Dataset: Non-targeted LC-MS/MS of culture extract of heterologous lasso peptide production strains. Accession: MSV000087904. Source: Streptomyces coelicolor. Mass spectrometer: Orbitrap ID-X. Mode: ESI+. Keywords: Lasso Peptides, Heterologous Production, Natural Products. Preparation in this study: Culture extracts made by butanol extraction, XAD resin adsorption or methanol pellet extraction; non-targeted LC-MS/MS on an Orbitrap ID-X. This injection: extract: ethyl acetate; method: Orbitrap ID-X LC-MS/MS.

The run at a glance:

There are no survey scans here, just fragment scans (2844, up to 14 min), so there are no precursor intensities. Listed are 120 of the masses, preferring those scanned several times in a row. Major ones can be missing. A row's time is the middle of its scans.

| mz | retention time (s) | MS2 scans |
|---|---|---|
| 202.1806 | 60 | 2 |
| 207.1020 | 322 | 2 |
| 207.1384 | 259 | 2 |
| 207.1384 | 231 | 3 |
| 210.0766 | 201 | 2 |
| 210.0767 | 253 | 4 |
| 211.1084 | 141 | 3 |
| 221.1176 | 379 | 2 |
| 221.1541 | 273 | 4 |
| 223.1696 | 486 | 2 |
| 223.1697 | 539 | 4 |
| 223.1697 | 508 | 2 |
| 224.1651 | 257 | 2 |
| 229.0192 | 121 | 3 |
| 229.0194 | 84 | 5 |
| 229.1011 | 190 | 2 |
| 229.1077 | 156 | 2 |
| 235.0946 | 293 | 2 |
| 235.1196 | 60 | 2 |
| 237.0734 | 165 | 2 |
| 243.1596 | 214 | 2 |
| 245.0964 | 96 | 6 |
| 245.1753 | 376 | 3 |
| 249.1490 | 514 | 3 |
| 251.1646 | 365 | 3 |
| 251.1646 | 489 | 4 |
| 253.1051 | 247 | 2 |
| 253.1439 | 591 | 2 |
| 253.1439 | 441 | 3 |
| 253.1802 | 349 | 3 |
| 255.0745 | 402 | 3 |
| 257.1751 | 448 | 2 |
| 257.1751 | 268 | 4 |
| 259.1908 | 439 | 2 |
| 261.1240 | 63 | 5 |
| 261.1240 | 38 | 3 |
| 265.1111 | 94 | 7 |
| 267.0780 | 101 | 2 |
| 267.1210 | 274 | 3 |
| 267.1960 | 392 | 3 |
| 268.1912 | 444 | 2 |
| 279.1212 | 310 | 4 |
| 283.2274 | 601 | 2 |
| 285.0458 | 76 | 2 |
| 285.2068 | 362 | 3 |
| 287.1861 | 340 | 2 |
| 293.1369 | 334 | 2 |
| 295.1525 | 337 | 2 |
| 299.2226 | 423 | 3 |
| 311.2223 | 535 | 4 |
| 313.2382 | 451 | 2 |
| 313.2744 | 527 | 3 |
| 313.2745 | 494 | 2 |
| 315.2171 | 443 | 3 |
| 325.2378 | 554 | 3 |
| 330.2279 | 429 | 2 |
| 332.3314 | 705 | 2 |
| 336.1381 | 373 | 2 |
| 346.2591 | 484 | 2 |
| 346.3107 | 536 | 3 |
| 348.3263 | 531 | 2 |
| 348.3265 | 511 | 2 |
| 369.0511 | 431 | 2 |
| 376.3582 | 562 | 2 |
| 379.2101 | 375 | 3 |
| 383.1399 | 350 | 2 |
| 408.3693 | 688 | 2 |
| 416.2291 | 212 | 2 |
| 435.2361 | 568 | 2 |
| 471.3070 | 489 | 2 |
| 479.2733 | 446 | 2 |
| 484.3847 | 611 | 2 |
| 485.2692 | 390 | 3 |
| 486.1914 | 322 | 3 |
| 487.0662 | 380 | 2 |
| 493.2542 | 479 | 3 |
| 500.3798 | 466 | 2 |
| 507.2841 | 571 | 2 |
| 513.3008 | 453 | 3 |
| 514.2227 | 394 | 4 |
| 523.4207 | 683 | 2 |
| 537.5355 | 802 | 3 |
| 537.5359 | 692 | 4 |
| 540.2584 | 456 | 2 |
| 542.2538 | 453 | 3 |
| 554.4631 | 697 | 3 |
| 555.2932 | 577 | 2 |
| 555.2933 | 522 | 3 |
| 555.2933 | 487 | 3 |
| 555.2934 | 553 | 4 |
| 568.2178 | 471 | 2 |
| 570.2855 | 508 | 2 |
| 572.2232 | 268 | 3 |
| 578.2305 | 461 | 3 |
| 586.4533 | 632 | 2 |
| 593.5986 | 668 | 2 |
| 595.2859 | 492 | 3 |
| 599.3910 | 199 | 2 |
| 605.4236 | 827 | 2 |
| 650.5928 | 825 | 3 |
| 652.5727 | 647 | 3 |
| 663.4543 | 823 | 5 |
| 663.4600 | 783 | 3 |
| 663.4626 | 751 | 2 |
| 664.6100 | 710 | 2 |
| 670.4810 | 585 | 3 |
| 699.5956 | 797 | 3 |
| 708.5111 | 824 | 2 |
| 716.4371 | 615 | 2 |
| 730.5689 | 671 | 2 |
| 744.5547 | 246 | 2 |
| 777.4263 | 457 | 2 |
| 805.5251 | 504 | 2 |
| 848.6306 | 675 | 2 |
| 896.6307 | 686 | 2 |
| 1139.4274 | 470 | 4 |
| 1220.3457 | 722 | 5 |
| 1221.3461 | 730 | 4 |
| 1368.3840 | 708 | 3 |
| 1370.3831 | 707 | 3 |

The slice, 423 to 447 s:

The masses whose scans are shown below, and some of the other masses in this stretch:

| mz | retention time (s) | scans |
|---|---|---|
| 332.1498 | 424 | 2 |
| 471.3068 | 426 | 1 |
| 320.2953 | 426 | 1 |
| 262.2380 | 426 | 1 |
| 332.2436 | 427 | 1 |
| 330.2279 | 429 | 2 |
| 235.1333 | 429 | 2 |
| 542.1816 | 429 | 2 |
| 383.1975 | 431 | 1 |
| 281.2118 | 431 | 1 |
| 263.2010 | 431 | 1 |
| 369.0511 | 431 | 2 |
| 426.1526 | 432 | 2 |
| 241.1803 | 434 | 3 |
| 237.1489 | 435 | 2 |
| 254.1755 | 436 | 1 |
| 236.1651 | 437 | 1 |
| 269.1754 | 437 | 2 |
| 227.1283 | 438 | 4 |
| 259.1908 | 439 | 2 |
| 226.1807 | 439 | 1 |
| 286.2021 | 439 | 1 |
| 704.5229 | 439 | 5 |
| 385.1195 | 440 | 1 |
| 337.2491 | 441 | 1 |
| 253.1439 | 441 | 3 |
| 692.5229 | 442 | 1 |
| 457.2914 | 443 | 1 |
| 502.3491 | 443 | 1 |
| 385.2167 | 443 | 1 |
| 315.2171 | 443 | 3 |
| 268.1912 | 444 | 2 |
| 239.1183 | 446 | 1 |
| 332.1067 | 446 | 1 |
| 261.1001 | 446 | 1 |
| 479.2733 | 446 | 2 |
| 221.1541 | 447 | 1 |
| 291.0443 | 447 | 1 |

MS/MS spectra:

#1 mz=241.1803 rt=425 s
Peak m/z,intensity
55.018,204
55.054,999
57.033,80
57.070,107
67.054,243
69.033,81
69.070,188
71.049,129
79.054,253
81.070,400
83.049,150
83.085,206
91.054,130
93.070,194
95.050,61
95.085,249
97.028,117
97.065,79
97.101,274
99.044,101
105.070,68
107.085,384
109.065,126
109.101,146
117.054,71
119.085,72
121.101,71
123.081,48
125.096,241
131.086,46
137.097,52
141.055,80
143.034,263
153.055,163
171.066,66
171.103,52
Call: Likely formula C14H24O3 ([M+H]+, ion C14H25O3+).
Peak formulas, by exact mass: 55.018: C3H3O+; 55.054: C4H7+; 57.033: C3H5O+; 57.070: C4H9+; 67.054: C5H7+; 69.033: C4H5O+; 69.070: C5H9+; 71.049: C4H7O+; 79.054: C6H7+; 81.070: C6H9+; 83.049: C5H7O+; 83.085: C6H11+; 91.054: C7H7+; 93.070: C7H9+; 95.050: C6H7O+; 95.085: C7H11+; 97.028: C5H5O2+; 97.065: C6H9O+; 97.101: C7H13+; 99.044: C5H7O2+; 105.070: C8H9+; 107.085: C8H11+; 109.065: C7H9O+; 109.101: C8H13+; 117.054: C5H9O3+; 119.085: C9H11+; 121.101: C9H13+; 123.081: C8H11O+; 125.096: C8H13O+; 131.086: C10H11+; 137.097: C9H13O+; 141.055: C7H9O3+

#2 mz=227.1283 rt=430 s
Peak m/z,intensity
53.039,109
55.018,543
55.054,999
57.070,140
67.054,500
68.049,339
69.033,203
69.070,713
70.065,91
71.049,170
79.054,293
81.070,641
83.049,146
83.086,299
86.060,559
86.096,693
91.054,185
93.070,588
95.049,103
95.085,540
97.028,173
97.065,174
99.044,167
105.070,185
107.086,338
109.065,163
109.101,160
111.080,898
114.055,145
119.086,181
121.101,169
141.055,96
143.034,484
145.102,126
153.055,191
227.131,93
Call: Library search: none. Formula: undetermined. Losses from the precursor: C5H8O4 to 95.085, C6H10O4 to 81.070. Small ions: 153.055 C8H9O3+, 143.034 C6H7O4+, 141.055 C7H9O3+, 121.101 C9H13+, 119.086 C9H11+, 111.080 C7H11O+, 109.101 C8H13+, 109.065 C7H9O+, 107.086 C8H11+, 105.070 C8H9+, 99.044 C5H7O2+, 97.065 C6H9O+, 97.028 C5H5O2+, 95.085 C7H11+, 95.049 C6H7O+, 93.070 C7H9+, 91.054 C7H7+, 86.096 C5H12N+, 83.086 C6H11+, 83.049 C5H7O+, 81.070 C6H9+, 79.054 C6H7+, 71.049 C4H7O+, 70.065 C4H8N+, 69.070 C5H9+, 69.033 C4H5O+, 68.049 C4H6N+, 67.054 C5H7+, 57.070 C4H9+, 55.054 C4H7+, 55.018 C3H3O+, 53.039 C4H5+.

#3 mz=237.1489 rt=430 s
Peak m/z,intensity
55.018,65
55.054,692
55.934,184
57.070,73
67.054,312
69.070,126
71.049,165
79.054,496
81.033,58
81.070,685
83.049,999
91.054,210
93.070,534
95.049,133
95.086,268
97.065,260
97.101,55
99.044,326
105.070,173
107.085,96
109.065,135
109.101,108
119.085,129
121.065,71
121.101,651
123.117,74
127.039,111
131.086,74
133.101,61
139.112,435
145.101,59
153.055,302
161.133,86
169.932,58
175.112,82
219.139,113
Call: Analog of Jasmonic acid (CCC=CCC1C(=O)CCC1CC(=O)O); mass difference +26.0157, +C2H2. Likely C14H20O3, observed as [M+H]+. Treat the relationship as a lead only.
Peak formulas, by exact mass: 55.018: C3H3O+; 55.054: C4H7+; 57.070: C4H9+; 67.054: C5H7+; 69.070: C5H9+; 71.049: C4H7O+; 79.054: C6H7+; 81.033: C5H5O+; 81.070: C6H9+; 83.049: C5H7O+; 91.054: C7H7+; 93.070: C7H9+; 95.049: C6H7O+; 95.086: C7H11+; 97.065: C6H9O+; 99.044: C5H7O2+; 105.070: C8H9+; 107.085: C8H11+; 109.065: C7H9O+; 109.101: C8H13+; 119.085: C9H11+; 121.065: C8H9O+; 121.101: C9H13+; 123.117: C9H15+; 131.086: C10H11+; 133.101: C10H13+; 145.101: C11H13+

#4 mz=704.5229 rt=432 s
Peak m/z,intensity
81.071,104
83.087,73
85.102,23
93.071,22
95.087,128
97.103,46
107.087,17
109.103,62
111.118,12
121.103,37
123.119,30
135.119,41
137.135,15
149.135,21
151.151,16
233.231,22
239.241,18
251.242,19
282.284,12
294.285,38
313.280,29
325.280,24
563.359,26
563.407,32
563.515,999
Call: The ion is C38H75NO8P+. Likely class: Glycerophospholipids.
Peak formulas, by exact mass: 563.515: C33H72O4P+

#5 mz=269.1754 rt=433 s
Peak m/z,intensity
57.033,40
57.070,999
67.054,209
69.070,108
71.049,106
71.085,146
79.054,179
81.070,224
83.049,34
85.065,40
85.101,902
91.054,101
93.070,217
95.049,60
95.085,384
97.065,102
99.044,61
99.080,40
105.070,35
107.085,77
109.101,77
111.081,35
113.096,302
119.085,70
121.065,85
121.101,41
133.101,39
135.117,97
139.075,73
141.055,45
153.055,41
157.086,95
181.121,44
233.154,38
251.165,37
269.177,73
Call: Likely formula C15H24O4 ([M+H]+, ion C15H25O4+).
Peak formulas, by exact mass: 57.033: C3H5O+; 57.070: C4H9+; 67.054: C5H7+; 69.070: C5H9+; 71.049: C4H7O+; 71.085: C5H11+; 79.054: C6H7+; 81.070: C6H9+; 85.065: C5H9O+; 85.101: C6H13+; 91.054: C7H7+; 93.070: C7H9+; 95.049: C6H7O+; 95.085: C7H11+; 97.065: C6H9O+; 99.044: C5H7O2+; 107.085: C8H11+; 109.101: C8H13+; 113.096: C7H13O+; 119.085: C9H11+; 121.065: C8H9O+; 121.101: C9H13+; 135.117: C10H15+; 139.075: C8H11O2+; 141.055: C7H9O3+; 153.055: C8H9O3+; 157.086: C8H13O3+; 181.121: C11H17O2+; 269.177: C15H25O4+ (precursor)

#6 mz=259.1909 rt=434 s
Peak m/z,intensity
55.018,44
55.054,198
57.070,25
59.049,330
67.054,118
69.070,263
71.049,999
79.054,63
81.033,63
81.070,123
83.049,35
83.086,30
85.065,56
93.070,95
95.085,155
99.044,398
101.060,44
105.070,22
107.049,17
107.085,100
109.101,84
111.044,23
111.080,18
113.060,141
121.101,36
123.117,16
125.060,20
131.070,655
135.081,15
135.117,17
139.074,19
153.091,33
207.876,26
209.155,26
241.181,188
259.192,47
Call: Likely formula C14H26O4 ([M+H]+, ion C14H27O4+).
Peak formulas, by exact mass: 55.018: C3H3O+; 55.054: C4H7+; 59.049: C3H7O+; 67.054: C5H7+; 69.070: C5H9+; 71.049: C4H7O+; 79.054: C6H7+; 81.033: C5H5O+; 81.070: C6H9+; 85.065: C5H9O+; 93.070: C7H9+; 95.085: C7H11+; 99.044: C5H7O2+; 101.060: C5H9O2+; 107.085: C8H11+; 109.101: C8H13+; 113.060: C6H9O2+; 131.070: C6H11O3+; 259.192: C14H27O4+ (precursor)

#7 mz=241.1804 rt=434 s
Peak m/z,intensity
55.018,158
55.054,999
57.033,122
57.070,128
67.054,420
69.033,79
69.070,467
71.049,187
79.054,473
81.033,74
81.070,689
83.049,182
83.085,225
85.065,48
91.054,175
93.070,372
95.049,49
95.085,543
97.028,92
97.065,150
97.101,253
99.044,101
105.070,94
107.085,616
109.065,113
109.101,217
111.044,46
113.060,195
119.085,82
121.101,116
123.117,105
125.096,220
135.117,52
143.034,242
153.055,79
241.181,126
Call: Likely formula C14H24O3 ([M+H]+, ion C14H25O3+).
Peak formulas, by exact mass: 55.018: C3H3O+; 55.054: C4H7+; 57.033: C3H5O+; 57.070: C4H9+; 67.054: C5H7+; 69.033: C4H5O+; 69.070: C5H9+; 71.049: C4H7O+; 79.054: C6H7+; 81.033: C5H5O+; 81.070: C6H9+; 83.049: C5H7O+; 83.085: C6H11+; 85.065: C5H9O+; 91.054: C7H7+; 93.070: C7H9+; 95.049: C6H7O+; 95.085: C7H11+; 97.028: C5H5O2+; 97.065: C6H9O+; 97.101: C7H13+; 99.044: C5H7O2+; 105.070: C8H9+; 107.085: C8H11+; 109.065: C7H9O+; 109.101: C8H13+; 111.044: C6H7O2+; 113.060: C6H9O2+; 119.085: C9H11+; 121.101: C9H13+; 123.117: C9H15+; 125.096: C8H13O+; 135.117: C10H15+; 241.181: C14H25O3+ (precursor)

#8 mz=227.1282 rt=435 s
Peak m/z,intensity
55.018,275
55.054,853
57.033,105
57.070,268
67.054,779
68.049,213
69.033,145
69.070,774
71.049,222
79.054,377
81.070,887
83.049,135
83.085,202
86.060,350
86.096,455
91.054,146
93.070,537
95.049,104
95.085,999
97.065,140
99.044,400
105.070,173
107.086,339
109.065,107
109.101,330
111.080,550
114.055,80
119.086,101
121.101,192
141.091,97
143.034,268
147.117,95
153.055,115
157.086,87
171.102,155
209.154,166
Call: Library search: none. Formula: undetermined. Losses from the precursor: C5H8O4 to 95.085, C6H10O4 to 81.070. Small ions: 171.102 C9H15O3+, 157.086 C8H13O3+, 153.055 C8H9O3+, 147.117 C11H15+, 143.034 C6H7O4+, 141.091 C8H13O2+, 121.101 C9H13+, 119.086 C9H11+, 111.080 C7H11O+, 109.101 C8H13+, 109.065 C7H9O+, 107.086 C8H11+, 105.070 C8H9+, 99.044 C5H7O2+, 97.065 C6H9O+, 95.085 C7H11+, 95.049 C6H7O+, 93.070 C7H9+, 91.054 C7H7+, 86.096 C5H12N+, 83.085 C6H11+, 83.049 C5H7O+, 81.070 C6H9+, 79.054 C6H7+, 71.049 C4H7O+, 69.070 C5H9+, 69.033 C4H5O+, 68.049 C4H6N+, 67.054 C5H7+, 57.070 C4H9+, 57.033 C3H5O+, 55.054 C4H7+, 55.018 C3H3O+.

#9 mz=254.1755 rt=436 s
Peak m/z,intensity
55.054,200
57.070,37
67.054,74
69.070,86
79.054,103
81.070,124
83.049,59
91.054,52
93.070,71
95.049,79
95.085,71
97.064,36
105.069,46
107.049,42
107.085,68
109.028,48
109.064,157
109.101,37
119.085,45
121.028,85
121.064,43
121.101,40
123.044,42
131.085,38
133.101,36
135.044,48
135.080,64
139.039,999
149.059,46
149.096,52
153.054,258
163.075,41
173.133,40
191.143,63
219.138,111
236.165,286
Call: The ion is C14H24NO3+.
Peak formulas, by exact mass: 55.054: C4H7+; 67.054: C5H7+; 69.070: C5H9+; 79.054: C6H7+; 81.070: C6H9+; 83.049: C5H7O+; 91.054: C7H7+; 93.070: C7H9+; 95.049: C6H7O+; 95.085: C7H11+; 105.069: C8H9+; 107.049: C7H7O+; 107.085: C8H11+; 109.028: C6H5O2+; 109.064: C7H9O+; 119.085: C9H11+; 121.028: C7H5O2+; 121.064: C8H9O+; 121.101: C9H13+; 123.044: C7H7O2+; 135.044: C8H7O2+; 135.080: C9H11O+; 139.039: C7H7O3+; 149.096: C10H13O+; 153.054: C8H9O3+; 173.133: C13H17+; 191.143: C13H19O+; 219.138: C14H19O2+; 236.165: C14H22NO2+

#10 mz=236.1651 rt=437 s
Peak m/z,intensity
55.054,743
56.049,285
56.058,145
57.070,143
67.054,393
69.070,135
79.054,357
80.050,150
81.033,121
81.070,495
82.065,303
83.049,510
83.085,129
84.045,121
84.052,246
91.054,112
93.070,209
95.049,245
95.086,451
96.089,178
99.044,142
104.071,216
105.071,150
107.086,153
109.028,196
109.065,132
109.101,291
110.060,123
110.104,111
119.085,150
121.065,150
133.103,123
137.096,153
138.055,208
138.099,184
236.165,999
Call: Best ion formula, uncertain: C14H22NO2+. A better scan would help confirm this.
Peak formulas, by exact mass: 55.054: C4H7+; 56.049: C3H6N+; 57.070: C4H9+; 67.054: C5H7+; 69.070: C5H9+; 79.054: C6H7+; 80.050: C5H6N+; 81.033: C5H5O+; 81.070: C6H9+; 82.065: C5H8N+; 83.049: C5H7O+; 83.085: C6H11+; 84.045: C4H6NO+; 91.054: C7H7+; 93.070: C7H9+; 95.049: C6H7O+; 95.086: C7H11+; 99.044: C5H7O2+; 104.071: C4H10NO2+; 105.071: C8H9+; 107.086: C8H11+; 109.028: C6H5O2+; 109.065: C7H9O+; 109.101: C8H13+; 110.060: C6H8NO+; 119.085: C9H11+; 121.065: C8H9O+; 137.096: C9H13O+; 138.055: C7H8NO2+; 236.165: C14H22NO2+ (precursor)

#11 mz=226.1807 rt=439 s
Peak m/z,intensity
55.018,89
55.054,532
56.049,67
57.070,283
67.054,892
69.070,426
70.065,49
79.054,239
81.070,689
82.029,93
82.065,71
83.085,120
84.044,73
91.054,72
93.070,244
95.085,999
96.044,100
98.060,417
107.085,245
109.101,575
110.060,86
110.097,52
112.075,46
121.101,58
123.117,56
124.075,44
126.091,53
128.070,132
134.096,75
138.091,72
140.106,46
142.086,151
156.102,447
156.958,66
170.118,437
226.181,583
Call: The ion is C13H24NO2+. Another ion of the same compound would help confirm this.
Peak formulas, by exact mass: 55.018: C3H3O+; 55.054: C4H7+; 57.070: C4H9+; 67.054: C5H7+; 69.070: C5H9+; 79.054: C6H7+; 81.070: C6H9+; 83.085: C6H11+; 91.054: C7H7+; 93.070: C7H9+; 95.085: C7H11+; 107.085: C8H11+; 109.101: C8H13+; 121.101: C9H13+; 123.117: C9H15+; 156.102: C8H14NO2+; 170.118: C9H16NO2+; 226.181: C13H24NO2+ (precursor)

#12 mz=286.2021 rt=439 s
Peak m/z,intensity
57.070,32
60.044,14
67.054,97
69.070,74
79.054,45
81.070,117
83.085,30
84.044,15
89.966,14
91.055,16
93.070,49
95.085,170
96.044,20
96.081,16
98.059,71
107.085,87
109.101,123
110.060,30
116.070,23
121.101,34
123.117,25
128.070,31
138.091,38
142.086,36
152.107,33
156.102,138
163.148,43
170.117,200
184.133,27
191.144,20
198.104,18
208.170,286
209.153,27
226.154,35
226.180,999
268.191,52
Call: The ion is C15H28NO4+.
Peak formulas, by exact mass: 67.054: C5H7+; 69.070: C5H9+; 79.054: C6H7+; 81.070: C6H9+; 93.070: C7H9+; 95.085: C7H11+; 98.059: C5H8NO+; 107.085: C8H11+; 109.101: C8H13+; 156.102: C8H14NO2+; 163.148: C12H19+; 170.117: C9H16NO2+; 208.170: C13H22NO+; 226.180: C13H24NO2+; 268.191: C15H26NO3+

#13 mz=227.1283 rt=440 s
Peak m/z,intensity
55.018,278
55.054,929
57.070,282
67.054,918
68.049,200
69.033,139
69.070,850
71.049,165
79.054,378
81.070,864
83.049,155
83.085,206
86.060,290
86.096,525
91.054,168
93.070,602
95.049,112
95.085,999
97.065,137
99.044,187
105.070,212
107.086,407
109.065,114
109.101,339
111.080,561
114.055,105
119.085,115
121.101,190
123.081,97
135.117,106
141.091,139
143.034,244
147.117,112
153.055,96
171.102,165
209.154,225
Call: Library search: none. Formula: undetermined. Losses from the precursor: C5H8O4 to 95.085, C6H10O4 to 81.070. Small ions: 171.102 C9H15O3+, 153.055 C8H9O3+, 147.117 C11H15+, 143.034 C6H7O4+, 141.091 C8H13O2+, 135.117 C10H15+, 123.081 C8H11O+, 121.101 C9H13+, 119.085 C9H11+, 111.080 C7H11O+, 109.101 C8H13+, 109.065 C7H9O+, 107.086 C8H11+, 105.070 C8H9+, 99.044 C5H7O2+, 97.065 C6H9O+, 95.085 C7H11+, 95.049 C6H7O+, 93.070 C7H9+, 91.054 C7H7+, 86.096 C5H12N+, 83.085 C6H11+, 83.049 C5H7O+, 81.070 C6H9+, 79.054 C6H7+, 71.049 C4H7O+, 69.070 C5H9+, 69.033 C4H5O+, 68.049 C4H6N+, 67.054 C5H7+, 57.070 C4H9+, 55.054 C4H7+, 55.018 C3H3O+.

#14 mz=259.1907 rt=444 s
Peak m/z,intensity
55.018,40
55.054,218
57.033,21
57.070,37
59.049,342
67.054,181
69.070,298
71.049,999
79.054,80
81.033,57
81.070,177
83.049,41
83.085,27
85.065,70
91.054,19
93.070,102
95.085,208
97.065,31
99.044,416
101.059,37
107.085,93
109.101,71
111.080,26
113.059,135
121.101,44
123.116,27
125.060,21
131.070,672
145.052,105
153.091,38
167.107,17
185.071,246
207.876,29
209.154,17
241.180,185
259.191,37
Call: Likely formula C14H26O4 ([M+H]+, ion C14H27O4+).
Peak formulas, by exact mass: 55.018: C3H3O+; 55.054: C4H7+; 59.049: C3H7O+; 67.054: C5H7+; 69.070: C5H9+; 71.049: C4H7O+; 79.054: C6H7+; 81.033: C5H5O+; 81.070: C6H9+; 83.049: C5H7O+; 85.065: C5H9O+; 93.070: C7H9+; 95.085: C7H11+; 99.044: C5H7O2+; 107.085: C8H11+; 109.101: C8H13+; 113.059: C6H9O2+; 121.101: C9H13+; 131.070: C6H11O3+; 241.180: C14H25O3+; 259.191: C14H27O4+ (precursor)

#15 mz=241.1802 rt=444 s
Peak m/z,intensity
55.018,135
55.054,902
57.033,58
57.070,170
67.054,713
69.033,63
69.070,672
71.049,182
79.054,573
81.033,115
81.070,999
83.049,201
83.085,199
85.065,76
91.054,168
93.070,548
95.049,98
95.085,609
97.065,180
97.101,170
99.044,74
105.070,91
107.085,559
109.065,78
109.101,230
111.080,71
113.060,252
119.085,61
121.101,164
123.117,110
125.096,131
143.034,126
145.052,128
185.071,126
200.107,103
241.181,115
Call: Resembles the [M+H-H2O]+ spectrum of 12-Hydroxy lauric acid (O=C(O)CCCCCCCCCCCO, m/z 199.1693); the precursor differs by +C2H2O. That gives C14H25O3+. The link is tentative.
Peak formulas, by exact mass: 55.018: C3H3O+; 55.054: C4H7+; 57.033: C3H5O+; 57.070: C4H9+; 67.054: C5H7+; 69.033: C4H5O+; 69.070: C5H9+; 71.049: C4H7O+; 79.054: C6H7+; 81.070: C6H9+; 83.049: C5H7O+; 83.085: C6H11+; 85.065: C5H9O+; 91.054: C7H7+; 93.070: C7H9+; 95.049: C6H7O+; 95.085: C7H11+; 97.065: C6H9O+; 97.101: C7H13+; 99.044: C5H7O2+; 105.070: C8H9+; 107.085: C8H11+; 109.065: C7H9O+; 109.101: C8H13+; 111.080: C7H11O+; 113.060: C6H9O2+; 121.101: C9H13+; 123.117: C9H15+; 125.096: C8H13O+; 241.181: C14H25O3+ (precursor)

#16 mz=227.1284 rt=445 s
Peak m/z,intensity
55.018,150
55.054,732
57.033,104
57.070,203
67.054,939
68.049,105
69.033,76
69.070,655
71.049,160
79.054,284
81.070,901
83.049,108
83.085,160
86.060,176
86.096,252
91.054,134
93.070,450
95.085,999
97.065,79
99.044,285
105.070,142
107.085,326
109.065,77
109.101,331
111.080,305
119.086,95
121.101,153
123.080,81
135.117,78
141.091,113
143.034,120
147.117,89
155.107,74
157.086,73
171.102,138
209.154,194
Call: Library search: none. Formula: undetermined. Losses from the precursor: C5H8O4 to 95.085, C6H10O4 to 81.070. Small ions: 171.102 C9H15O3+, 157.086 C8H13O3+, 155.107 C9H15O2+, 147.117 C11H15+, 143.034 C6H7O4+, 141.091 C8H13O2+, 135.117 C10H15+, 123.080 C8H11O+, 121.101 C9H13+, 119.086 C9H11+, 111.080 C7H11O+, 109.101 C8H13+, 109.065 C7H9O+, 107.085 C8H11+, 105.070 C8H9+, 99.044 C5H7O2+, 97.065 C6H9O+, 95.085 C7H11+, 93.070 C7H9+, 91.054 C7H7+, 86.096 C5H12N+, 83.085 C6H11+, 83.049 C5H7O+, 81.070 C6H9+, 79.054 C6H7+, 71.049 C4H7O+, 69.070 C5H9+, 69.033 C4H5O+, 68.049 C4H6N+, 67.054 C5H7+, 57.070 C4H9+, 57.033 C3H5O+, 55.054 C4H7+, 55.018 C3H3O+.

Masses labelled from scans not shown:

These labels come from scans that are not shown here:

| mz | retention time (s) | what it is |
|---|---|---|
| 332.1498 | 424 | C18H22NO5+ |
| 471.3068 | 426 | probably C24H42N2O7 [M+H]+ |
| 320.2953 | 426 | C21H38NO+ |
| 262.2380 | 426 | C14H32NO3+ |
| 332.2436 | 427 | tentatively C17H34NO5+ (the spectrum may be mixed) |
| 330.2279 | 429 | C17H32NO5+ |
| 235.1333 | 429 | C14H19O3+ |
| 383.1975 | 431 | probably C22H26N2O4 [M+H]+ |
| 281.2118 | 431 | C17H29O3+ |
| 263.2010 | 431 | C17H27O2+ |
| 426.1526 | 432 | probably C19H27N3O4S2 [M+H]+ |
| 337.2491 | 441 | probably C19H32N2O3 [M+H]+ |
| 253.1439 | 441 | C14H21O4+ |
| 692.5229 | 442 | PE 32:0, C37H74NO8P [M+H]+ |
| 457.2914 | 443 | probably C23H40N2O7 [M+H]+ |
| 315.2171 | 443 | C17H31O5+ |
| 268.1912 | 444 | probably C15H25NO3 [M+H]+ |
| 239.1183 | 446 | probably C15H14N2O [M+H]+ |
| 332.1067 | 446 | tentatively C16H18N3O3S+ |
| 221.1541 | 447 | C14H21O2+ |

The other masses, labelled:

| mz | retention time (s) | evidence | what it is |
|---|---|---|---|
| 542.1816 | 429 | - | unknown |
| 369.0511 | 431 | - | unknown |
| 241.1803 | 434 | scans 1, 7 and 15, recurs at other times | probably C14H24O3 [M+H]+ (perhaps background, or a peak's tail) |
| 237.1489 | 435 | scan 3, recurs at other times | probably C14H20O3 [M+H]+ (perhaps background, or a peak's tail) |
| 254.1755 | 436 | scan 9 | C14H24NO3+ |
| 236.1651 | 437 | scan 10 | tentatively C14H22NO2+ |
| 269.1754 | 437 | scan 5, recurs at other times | probably C15H24O4 [M+H]+ (perhaps background, or a peak's tail) |
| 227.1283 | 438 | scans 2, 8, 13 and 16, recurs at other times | unknown (perhaps background, or a peak's tail) |
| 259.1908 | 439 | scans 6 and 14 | probably C14H26O4 [M+H]+ |
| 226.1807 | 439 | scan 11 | probably C13H24NO2+ |
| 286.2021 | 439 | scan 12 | C15H28NO4+ |
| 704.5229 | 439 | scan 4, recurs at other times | C38H75NO8P+ (perhaps background, or a peak's tail) |
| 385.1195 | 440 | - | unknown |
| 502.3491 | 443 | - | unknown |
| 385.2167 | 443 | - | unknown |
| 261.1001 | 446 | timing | probably [M+Na]+ of the molecule that gives 239.1183 (C15H14N2O) |
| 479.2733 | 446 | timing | probably [M+Na]+ of the molecule that gives 457.2914 (C23H40N2O7) |
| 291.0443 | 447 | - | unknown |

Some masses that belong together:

- At 443 s, 2 masses probably come from one molecule, C23H40N2O7: 457.2914 [M+H]+ and 479.2733 [M+Na]+.
- At 446 s, 2 masses probably come from one molecule, C15H14N2O: 239.1183 [M+H]+ and 261.1001 [M+Na]+.